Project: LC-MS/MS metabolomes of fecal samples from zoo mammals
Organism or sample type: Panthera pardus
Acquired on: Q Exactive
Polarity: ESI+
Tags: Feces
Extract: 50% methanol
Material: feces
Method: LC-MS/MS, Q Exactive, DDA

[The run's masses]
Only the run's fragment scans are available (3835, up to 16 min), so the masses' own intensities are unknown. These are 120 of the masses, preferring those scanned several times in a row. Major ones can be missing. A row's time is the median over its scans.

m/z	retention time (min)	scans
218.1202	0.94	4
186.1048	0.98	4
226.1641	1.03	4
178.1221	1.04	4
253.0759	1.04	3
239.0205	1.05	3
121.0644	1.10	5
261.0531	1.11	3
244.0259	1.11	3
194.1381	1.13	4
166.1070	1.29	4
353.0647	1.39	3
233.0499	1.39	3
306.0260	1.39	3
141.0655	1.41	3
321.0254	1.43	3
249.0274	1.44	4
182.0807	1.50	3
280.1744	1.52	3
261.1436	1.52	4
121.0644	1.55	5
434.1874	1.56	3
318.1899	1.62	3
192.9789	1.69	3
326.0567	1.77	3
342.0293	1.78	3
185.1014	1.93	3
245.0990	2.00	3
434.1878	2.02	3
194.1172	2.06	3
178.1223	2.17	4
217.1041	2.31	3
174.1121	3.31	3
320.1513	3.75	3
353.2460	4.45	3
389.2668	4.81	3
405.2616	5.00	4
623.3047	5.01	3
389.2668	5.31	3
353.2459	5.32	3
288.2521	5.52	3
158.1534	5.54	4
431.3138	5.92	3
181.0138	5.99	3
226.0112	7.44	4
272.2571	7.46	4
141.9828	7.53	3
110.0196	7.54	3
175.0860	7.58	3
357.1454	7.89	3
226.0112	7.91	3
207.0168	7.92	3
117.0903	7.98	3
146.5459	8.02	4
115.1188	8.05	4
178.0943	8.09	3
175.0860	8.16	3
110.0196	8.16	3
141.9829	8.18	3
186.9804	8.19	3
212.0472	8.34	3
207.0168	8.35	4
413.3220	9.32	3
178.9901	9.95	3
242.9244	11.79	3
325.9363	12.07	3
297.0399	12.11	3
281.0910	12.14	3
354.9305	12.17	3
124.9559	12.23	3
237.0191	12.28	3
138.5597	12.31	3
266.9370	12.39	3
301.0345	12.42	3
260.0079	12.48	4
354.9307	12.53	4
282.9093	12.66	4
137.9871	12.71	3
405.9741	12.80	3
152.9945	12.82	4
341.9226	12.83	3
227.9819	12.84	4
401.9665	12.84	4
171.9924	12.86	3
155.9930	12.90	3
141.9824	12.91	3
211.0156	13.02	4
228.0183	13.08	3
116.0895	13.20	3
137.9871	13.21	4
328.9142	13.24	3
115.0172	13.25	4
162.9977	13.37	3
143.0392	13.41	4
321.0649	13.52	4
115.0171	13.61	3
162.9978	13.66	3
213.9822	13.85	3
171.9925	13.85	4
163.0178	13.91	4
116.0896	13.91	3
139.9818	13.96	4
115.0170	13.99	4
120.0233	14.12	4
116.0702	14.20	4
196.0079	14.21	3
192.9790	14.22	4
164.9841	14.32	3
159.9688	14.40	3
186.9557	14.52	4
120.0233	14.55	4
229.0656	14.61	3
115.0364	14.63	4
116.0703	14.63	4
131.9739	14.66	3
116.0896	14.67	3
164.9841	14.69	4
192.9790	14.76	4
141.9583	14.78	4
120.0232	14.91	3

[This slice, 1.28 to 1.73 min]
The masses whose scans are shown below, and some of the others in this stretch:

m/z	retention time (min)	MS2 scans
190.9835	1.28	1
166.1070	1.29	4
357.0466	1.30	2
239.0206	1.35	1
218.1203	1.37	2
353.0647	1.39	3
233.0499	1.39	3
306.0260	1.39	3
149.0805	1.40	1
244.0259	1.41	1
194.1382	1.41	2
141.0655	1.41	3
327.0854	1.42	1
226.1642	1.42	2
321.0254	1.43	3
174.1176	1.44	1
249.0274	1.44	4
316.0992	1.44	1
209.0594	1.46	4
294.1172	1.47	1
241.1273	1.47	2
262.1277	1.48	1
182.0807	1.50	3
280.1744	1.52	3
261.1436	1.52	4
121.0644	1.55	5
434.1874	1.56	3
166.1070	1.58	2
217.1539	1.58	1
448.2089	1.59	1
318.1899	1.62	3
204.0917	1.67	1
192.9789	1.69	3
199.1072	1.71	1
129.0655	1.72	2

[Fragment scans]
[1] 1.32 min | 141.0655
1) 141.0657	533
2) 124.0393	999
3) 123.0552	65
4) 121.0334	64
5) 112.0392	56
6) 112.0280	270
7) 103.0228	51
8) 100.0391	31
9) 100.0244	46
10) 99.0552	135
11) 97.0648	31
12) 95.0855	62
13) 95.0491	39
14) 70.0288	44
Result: Ion formula C6H9N2O2+; adduct and structure open. Confidence 1.00.
Peak formulas, by exact mass:
  141.0657 precursor
  124.0393 C6H6NO2+ loss of NH3
  123.0552 C6H7N2O+ loss of H2O
  112.0392 C5H6NO2+ loss of CH3N
  99.0552 C4H7N2O+ loss of C2H2O
  70.0288 C3H4NO+ loss of C3H5NO

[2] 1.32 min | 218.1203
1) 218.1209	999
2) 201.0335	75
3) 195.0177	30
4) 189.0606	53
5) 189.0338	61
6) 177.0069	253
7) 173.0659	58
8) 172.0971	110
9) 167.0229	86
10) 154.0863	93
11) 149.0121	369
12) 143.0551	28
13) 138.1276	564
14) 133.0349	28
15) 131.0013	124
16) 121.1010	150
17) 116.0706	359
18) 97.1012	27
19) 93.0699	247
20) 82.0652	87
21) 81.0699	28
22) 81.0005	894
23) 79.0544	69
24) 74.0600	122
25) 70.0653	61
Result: Ion C10H20NO2S+, likely [M+H]+ of C10H19NO2S; structure open. Confidence 0.91. Class: Sulfonyls.
Structure candidates for C10H19NO2S [M+H]+, most likely first:
  9-methylsulfonylnonanenitrile, CS(=O)(=O)CCCCCCCCC#N (0.46)
  something else (0.54)
Peak formulas, by exact mass:
  218.1209 precursor
  154.0863 C8H12NO2+
  138.1276 C9H16N+ loss of CH4O2S
  121.1010 C9H13+
  116.0706 C5H10NO2+
  93.0699 C7H9+
  82.0652 C5H8N+
  81.0005 CH5O2S+
  79.0544 C6H7+
  74.0600 C3H8NO+
  70.0653 C4H8N+

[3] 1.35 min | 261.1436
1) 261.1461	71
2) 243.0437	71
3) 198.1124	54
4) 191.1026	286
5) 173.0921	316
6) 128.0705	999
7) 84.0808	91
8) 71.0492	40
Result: Level 3: related to the [M+H]+ ion of Lys-C4:0, CCCC(=O)NC(CCCCN)C(=O)O, with +CO2 (+43.9898 Da). Likely C11H20N2O5, observed as [M+H]+. Suggests a carboxyl group added. The link is tentative.
Peak formulas, by exact mass:
  261.1461 precursor
  198.1124 C10H16NO3+ loss of CH5NO2
  191.1026 C7H15N2O4+ loss of C4H6O
  173.0921 C7H13N2O3+ loss of C4H8O2
  128.0705 C6H10NO2+
  84.0808 C5H10N+
  71.0492 C4H7O+

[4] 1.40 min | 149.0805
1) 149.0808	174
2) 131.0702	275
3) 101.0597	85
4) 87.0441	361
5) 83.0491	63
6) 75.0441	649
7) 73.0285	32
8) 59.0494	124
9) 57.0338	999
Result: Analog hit: Ethylene glycol diglycidyl ether | C(COCC1CO1)OCC1CO1 | [M+H]+ | delta -26.0157 | -C2H2. Ion C6H13O4+, neutral C6H12O4. Reads as C2H2 fewer. The link is tentative.
Peak formulas, by exact mass:
  149.0808 precursor
  131.0702 C6H11O3+ loss of H2O
  101.0597 C5H9O2+ loss of CH4O2
  87.0441 C4H7O2+ loss of C2H6O2
  83.0491 C5H7O+
  75.0441 C3H7O2+ loss of C3H6O2
  73.0285 C3H5O2+ loss of C3H8O2
  59.0494 C3H7O+ loss of C3H6O3
  57.0338 C3H5O+ loss of C3H8O3

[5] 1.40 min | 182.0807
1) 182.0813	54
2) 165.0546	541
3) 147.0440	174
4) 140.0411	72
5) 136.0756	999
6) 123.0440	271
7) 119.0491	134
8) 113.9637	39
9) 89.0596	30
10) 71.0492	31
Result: [M+H]+, C9H11NO3, O=C(O)C(N)Cc1ccc(O)cc1, Tyrosine [level 2] No standard was run, so an isomer is possible. Compound class: Organic acids and derivatives / Carboxylic acids and derivatives.
Peak formulas, by exact mass:
  182.0813 precursor
  165.0546 C9H9O3+ loss of NH3
  147.0440 C9H7O2+ loss of H2O + NH3
  136.0756 C8H10NO+ loss of CH2O2
  123.0440 C7H7O2+ loss of C2H5NO
  119.0491 C8H7O+ loss of CH5NO2

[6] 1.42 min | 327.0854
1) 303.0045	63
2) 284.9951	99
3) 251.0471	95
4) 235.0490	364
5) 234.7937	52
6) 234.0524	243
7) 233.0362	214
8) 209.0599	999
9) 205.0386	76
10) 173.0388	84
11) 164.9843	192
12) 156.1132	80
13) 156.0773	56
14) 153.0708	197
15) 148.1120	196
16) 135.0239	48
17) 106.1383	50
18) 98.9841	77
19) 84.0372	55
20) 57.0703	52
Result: Low-mass fragments fit 156.1132 C7H14N3O+, 148.1120 C10H14N+, 57.0703 C4H9+.

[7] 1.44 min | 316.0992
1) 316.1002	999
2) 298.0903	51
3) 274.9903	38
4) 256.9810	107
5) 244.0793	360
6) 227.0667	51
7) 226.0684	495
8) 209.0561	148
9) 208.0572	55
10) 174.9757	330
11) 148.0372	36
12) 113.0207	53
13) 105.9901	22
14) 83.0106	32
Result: Tentatively N-Acetylmuramic Acid, CC(=O)NC1C(O)OC(CO)C(O)C1OC(C)C(=O)O or a related isomer (C11H19NO8, [M+Na]+). Confidence 0.63. Class: Organooxygen compounds.
Structure candidates for C11H19NO8 [M+Na]+, most likely first:
  N-Acetylmuramic Acid, CC(=O)NC1C(O)OC(CO)C(O)C1OC(C)C(=O)O (0.47)
  something else (0.53)
Peak formulas, by exact mass:
  316.1002 precursor
  298.0903 C11H17NNaO7+ loss of H2O
  244.0793 C8H15NNaO6+ loss of C3H4O2
  226.0684 C8H13NNaO5+ loss of C3H6O3
  208.0572 C8H11NNaO4+
  148.0372 C6H7NNaO2+
  113.0207 C3H6NaO3+
  105.9901 C3HNNaO2+
  83.0106 C2H4NaO2+

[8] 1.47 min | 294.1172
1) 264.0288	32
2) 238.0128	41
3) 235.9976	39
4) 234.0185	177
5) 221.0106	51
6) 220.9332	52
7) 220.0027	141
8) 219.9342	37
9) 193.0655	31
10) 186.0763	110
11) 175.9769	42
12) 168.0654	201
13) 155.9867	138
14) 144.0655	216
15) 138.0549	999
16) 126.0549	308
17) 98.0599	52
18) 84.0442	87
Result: Elutes with scan 7, and together they fit one molecule, C11H19NO8, as [M+Na]+ there and [M+H]+ here. Tentatively N-Acetylmuramic Acid, CC(=O)NC1C(O)OC(CO)C(O)C1OC(C)C(=O)O (C11H19NO8, [M+H]+). Confidence 0.62. Class: Organooxygen compounds.
Structure candidates for C11H19NO8 [M+H]+, most likely first:
  N-Acetylmuramic Acid, CC(=O)NC1C(O)OC(CO)C(O)C1OC(C)C(=O)O (0.71)
  something else (0.29)
Peak formulas, by exact mass:
  186.0763 C8H12NO4+
  168.0654 C8H10NO3+
  144.0655 C6H10NO3+
  138.0549 C7H8NO2+
  126.0549 C6H8NO2+
  98.0599 C5H8NO+
  84.0442 C4H6NO+

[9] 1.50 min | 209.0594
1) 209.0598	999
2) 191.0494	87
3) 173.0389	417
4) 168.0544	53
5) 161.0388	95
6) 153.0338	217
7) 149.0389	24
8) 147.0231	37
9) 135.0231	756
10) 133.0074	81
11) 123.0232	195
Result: Precursor ion composition C14H9O2+; no structure assigned.

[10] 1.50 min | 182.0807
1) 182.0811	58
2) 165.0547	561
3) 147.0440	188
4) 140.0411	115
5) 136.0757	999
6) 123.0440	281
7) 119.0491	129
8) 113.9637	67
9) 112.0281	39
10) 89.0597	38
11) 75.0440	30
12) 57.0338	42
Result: Level 2: Tyrosine | C9H11NO3 | [M+H]+ | NC(Cc1ccc(O)cc1)C(=O)O Isomers are not excluded. (Organic acids and derivatives > Carboxylic acids and derivatives).
Peak formulas, by exact mass:
  182.0811 precursor
  165.0547 C9H9O3+ loss of NH3
  147.0440 C9H7O2+ loss of H2O + NH3
  136.0757 C8H10NO+ loss of CH2O2
  123.0440 C7H7O2+ loss of C2H5NO
  119.0491 C8H7O+ loss of CH5NO2

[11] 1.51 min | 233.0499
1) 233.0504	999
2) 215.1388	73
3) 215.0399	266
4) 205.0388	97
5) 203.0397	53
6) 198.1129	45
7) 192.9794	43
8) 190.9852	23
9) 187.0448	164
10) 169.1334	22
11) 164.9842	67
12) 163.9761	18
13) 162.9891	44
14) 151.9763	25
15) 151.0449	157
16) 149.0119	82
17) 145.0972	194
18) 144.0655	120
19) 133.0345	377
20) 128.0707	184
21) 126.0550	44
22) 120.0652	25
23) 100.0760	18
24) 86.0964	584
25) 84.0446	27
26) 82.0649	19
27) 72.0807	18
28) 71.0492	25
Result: Precursor loses H2O to 215.0399, CH2O2 to 187.0448.

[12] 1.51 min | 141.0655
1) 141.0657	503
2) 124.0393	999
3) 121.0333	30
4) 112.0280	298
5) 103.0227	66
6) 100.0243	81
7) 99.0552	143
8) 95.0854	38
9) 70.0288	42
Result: Ion formula C6H9N2O2+; adduct and structure open. Confidence 1.00.
Peak formulas, by exact mass:
  141.0657 precursor
  124.0393 C6H6NO2+ loss of NH3
  99.0552 C4H7N2O+ loss of C2H2O
  70.0288 C3H4NO+ loss of C3H5NO

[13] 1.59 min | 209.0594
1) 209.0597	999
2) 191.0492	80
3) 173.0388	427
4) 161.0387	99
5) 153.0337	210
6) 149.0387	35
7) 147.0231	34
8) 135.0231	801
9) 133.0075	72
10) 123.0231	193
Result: The ion is best explained as C14H9O2+.

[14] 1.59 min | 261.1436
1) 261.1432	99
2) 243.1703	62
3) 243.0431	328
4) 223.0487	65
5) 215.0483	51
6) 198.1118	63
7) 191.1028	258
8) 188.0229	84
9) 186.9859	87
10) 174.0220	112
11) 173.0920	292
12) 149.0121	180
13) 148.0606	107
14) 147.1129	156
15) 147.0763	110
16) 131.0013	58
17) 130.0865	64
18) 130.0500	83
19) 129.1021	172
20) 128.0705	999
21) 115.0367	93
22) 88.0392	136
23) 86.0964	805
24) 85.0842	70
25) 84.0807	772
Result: Ion C11H21N2O5+, likely [M+H]+ of C11H20N2O5; structure open. Confidence 0.93. Class: Carboxylic acids and derivatives.
Structure candidates for C11H20N2O5 [M+H]+, most likely first:
  CCCC(=O)NC(CCCC(N)C(=O)O)C(=O)O (in silico) (0.21)
  something else (0.79)
Peak formulas, by exact mass:
  261.1432 precursor
  198.1118 C10H16NO3+ loss of CH5NO2
  191.1028 C7H15N2O4+ loss of C4H6O
  173.0920 C7H13N2O3+ loss of C4H8O2
  148.0606 C5H10NO4+
  147.1129 C6H15N2O2+
  147.0763 C5H11N2O3+
  130.0865 C6H12NO2+
  130.0500 C5H8NO3+
  129.1021 C6H13N2O+
  128.0705 C6H10NO2+
  88.0392 C3H6NO2+
  86.0964 C5H12N+
  84.0807 C5H10N+

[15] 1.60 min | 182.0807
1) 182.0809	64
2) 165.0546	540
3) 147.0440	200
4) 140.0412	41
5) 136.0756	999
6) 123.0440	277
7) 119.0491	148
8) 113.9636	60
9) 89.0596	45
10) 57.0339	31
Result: Neutral formula C9H11NO3 ([M+H]+); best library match Tyrosine, SMILES NC(Cc1ccc(O)cc1)C(=O)O. Belongs to Organic acids and derivatives > Carboxylic acids and derivatives.
Peak formulas, by exact mass:
  182.0809 precursor
  165.0546 C9H9O3+ loss of NH3
  147.0440 C9H7O2+ loss of H2O + NH3
  136.0756 C8H10NO+ loss of CH2O2
  123.0440 C7H7O2+ loss of C2H5NO
  119.0491 C8H7O+ loss of CH5NO2

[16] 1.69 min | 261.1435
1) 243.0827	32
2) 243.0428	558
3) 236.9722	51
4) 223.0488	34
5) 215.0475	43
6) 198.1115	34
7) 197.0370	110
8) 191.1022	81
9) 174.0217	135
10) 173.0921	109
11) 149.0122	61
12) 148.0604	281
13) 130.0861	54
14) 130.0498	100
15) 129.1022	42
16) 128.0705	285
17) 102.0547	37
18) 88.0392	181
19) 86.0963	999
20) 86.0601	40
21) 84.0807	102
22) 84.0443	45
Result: Ion C11H21N2O5+, likely [M+H]+ of C11H20N2O5; structure open. Confidence 0.99. Class: Carboxylic acids and derivatives.
Peak formulas, by exact mass:
  191.1022 C7H15N2O4+ loss of C4H6O
  173.0921 C7H13N2O3+ loss of C4H8O2
  148.0604 C5H10NO4+
  130.0861 C6H12NO2+
  130.0498 C5H8NO3+
  129.1022 C6H13N2O+
  128.0705 C6H10NO2+
  88.0392 C3H6NO2+
  86.0963 C5H12N+
  84.0807 C5H10N+
  84.0443 C4H6NO+

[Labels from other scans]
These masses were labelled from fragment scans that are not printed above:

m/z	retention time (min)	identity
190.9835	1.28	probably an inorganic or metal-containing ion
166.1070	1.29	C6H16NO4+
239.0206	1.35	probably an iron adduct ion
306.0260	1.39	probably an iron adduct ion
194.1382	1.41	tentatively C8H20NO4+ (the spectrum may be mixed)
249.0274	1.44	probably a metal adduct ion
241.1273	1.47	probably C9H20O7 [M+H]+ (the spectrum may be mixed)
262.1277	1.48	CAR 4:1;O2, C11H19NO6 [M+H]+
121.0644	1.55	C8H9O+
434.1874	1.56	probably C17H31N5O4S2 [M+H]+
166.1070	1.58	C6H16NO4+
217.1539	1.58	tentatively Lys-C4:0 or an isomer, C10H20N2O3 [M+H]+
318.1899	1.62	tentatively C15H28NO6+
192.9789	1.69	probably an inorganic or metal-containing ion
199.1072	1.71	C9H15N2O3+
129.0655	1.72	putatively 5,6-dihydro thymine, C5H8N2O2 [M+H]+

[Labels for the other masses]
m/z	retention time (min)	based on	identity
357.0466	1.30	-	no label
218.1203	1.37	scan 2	probably C10H19NO2S [M+H]+
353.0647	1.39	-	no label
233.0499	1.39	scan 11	no label
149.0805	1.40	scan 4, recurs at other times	probably C6H12O4 [M+H]+ (perhaps background, or a peak's tail)
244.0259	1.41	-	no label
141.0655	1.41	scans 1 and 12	C6H9N2O2+
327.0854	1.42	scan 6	no label
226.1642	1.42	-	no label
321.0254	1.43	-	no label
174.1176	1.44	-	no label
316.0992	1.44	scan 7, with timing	probably [M+Na]+ of the molecule that gives 294.1172 (tentatively N-Acetylmuramic Acid)
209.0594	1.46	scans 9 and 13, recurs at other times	C14H9O2+ (perhaps background, or a peak's tail)
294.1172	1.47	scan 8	tentatively N-Acetylmuramic Acid, C11H19NO8 [M+H]+
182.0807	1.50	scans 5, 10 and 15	putatively Tyrosine, C9H11NO3 [M+H]+
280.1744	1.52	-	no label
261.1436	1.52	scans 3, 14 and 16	probably C11H20N2O5 [M+H]+
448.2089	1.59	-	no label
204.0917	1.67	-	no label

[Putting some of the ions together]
- At 1.47 min, 2 masses probably come from one molecule, tentatively N-Acetylmuramic Acid (C11H19NO8): 294.1172 [M+H]+ and 316.0992 [M+Na]+.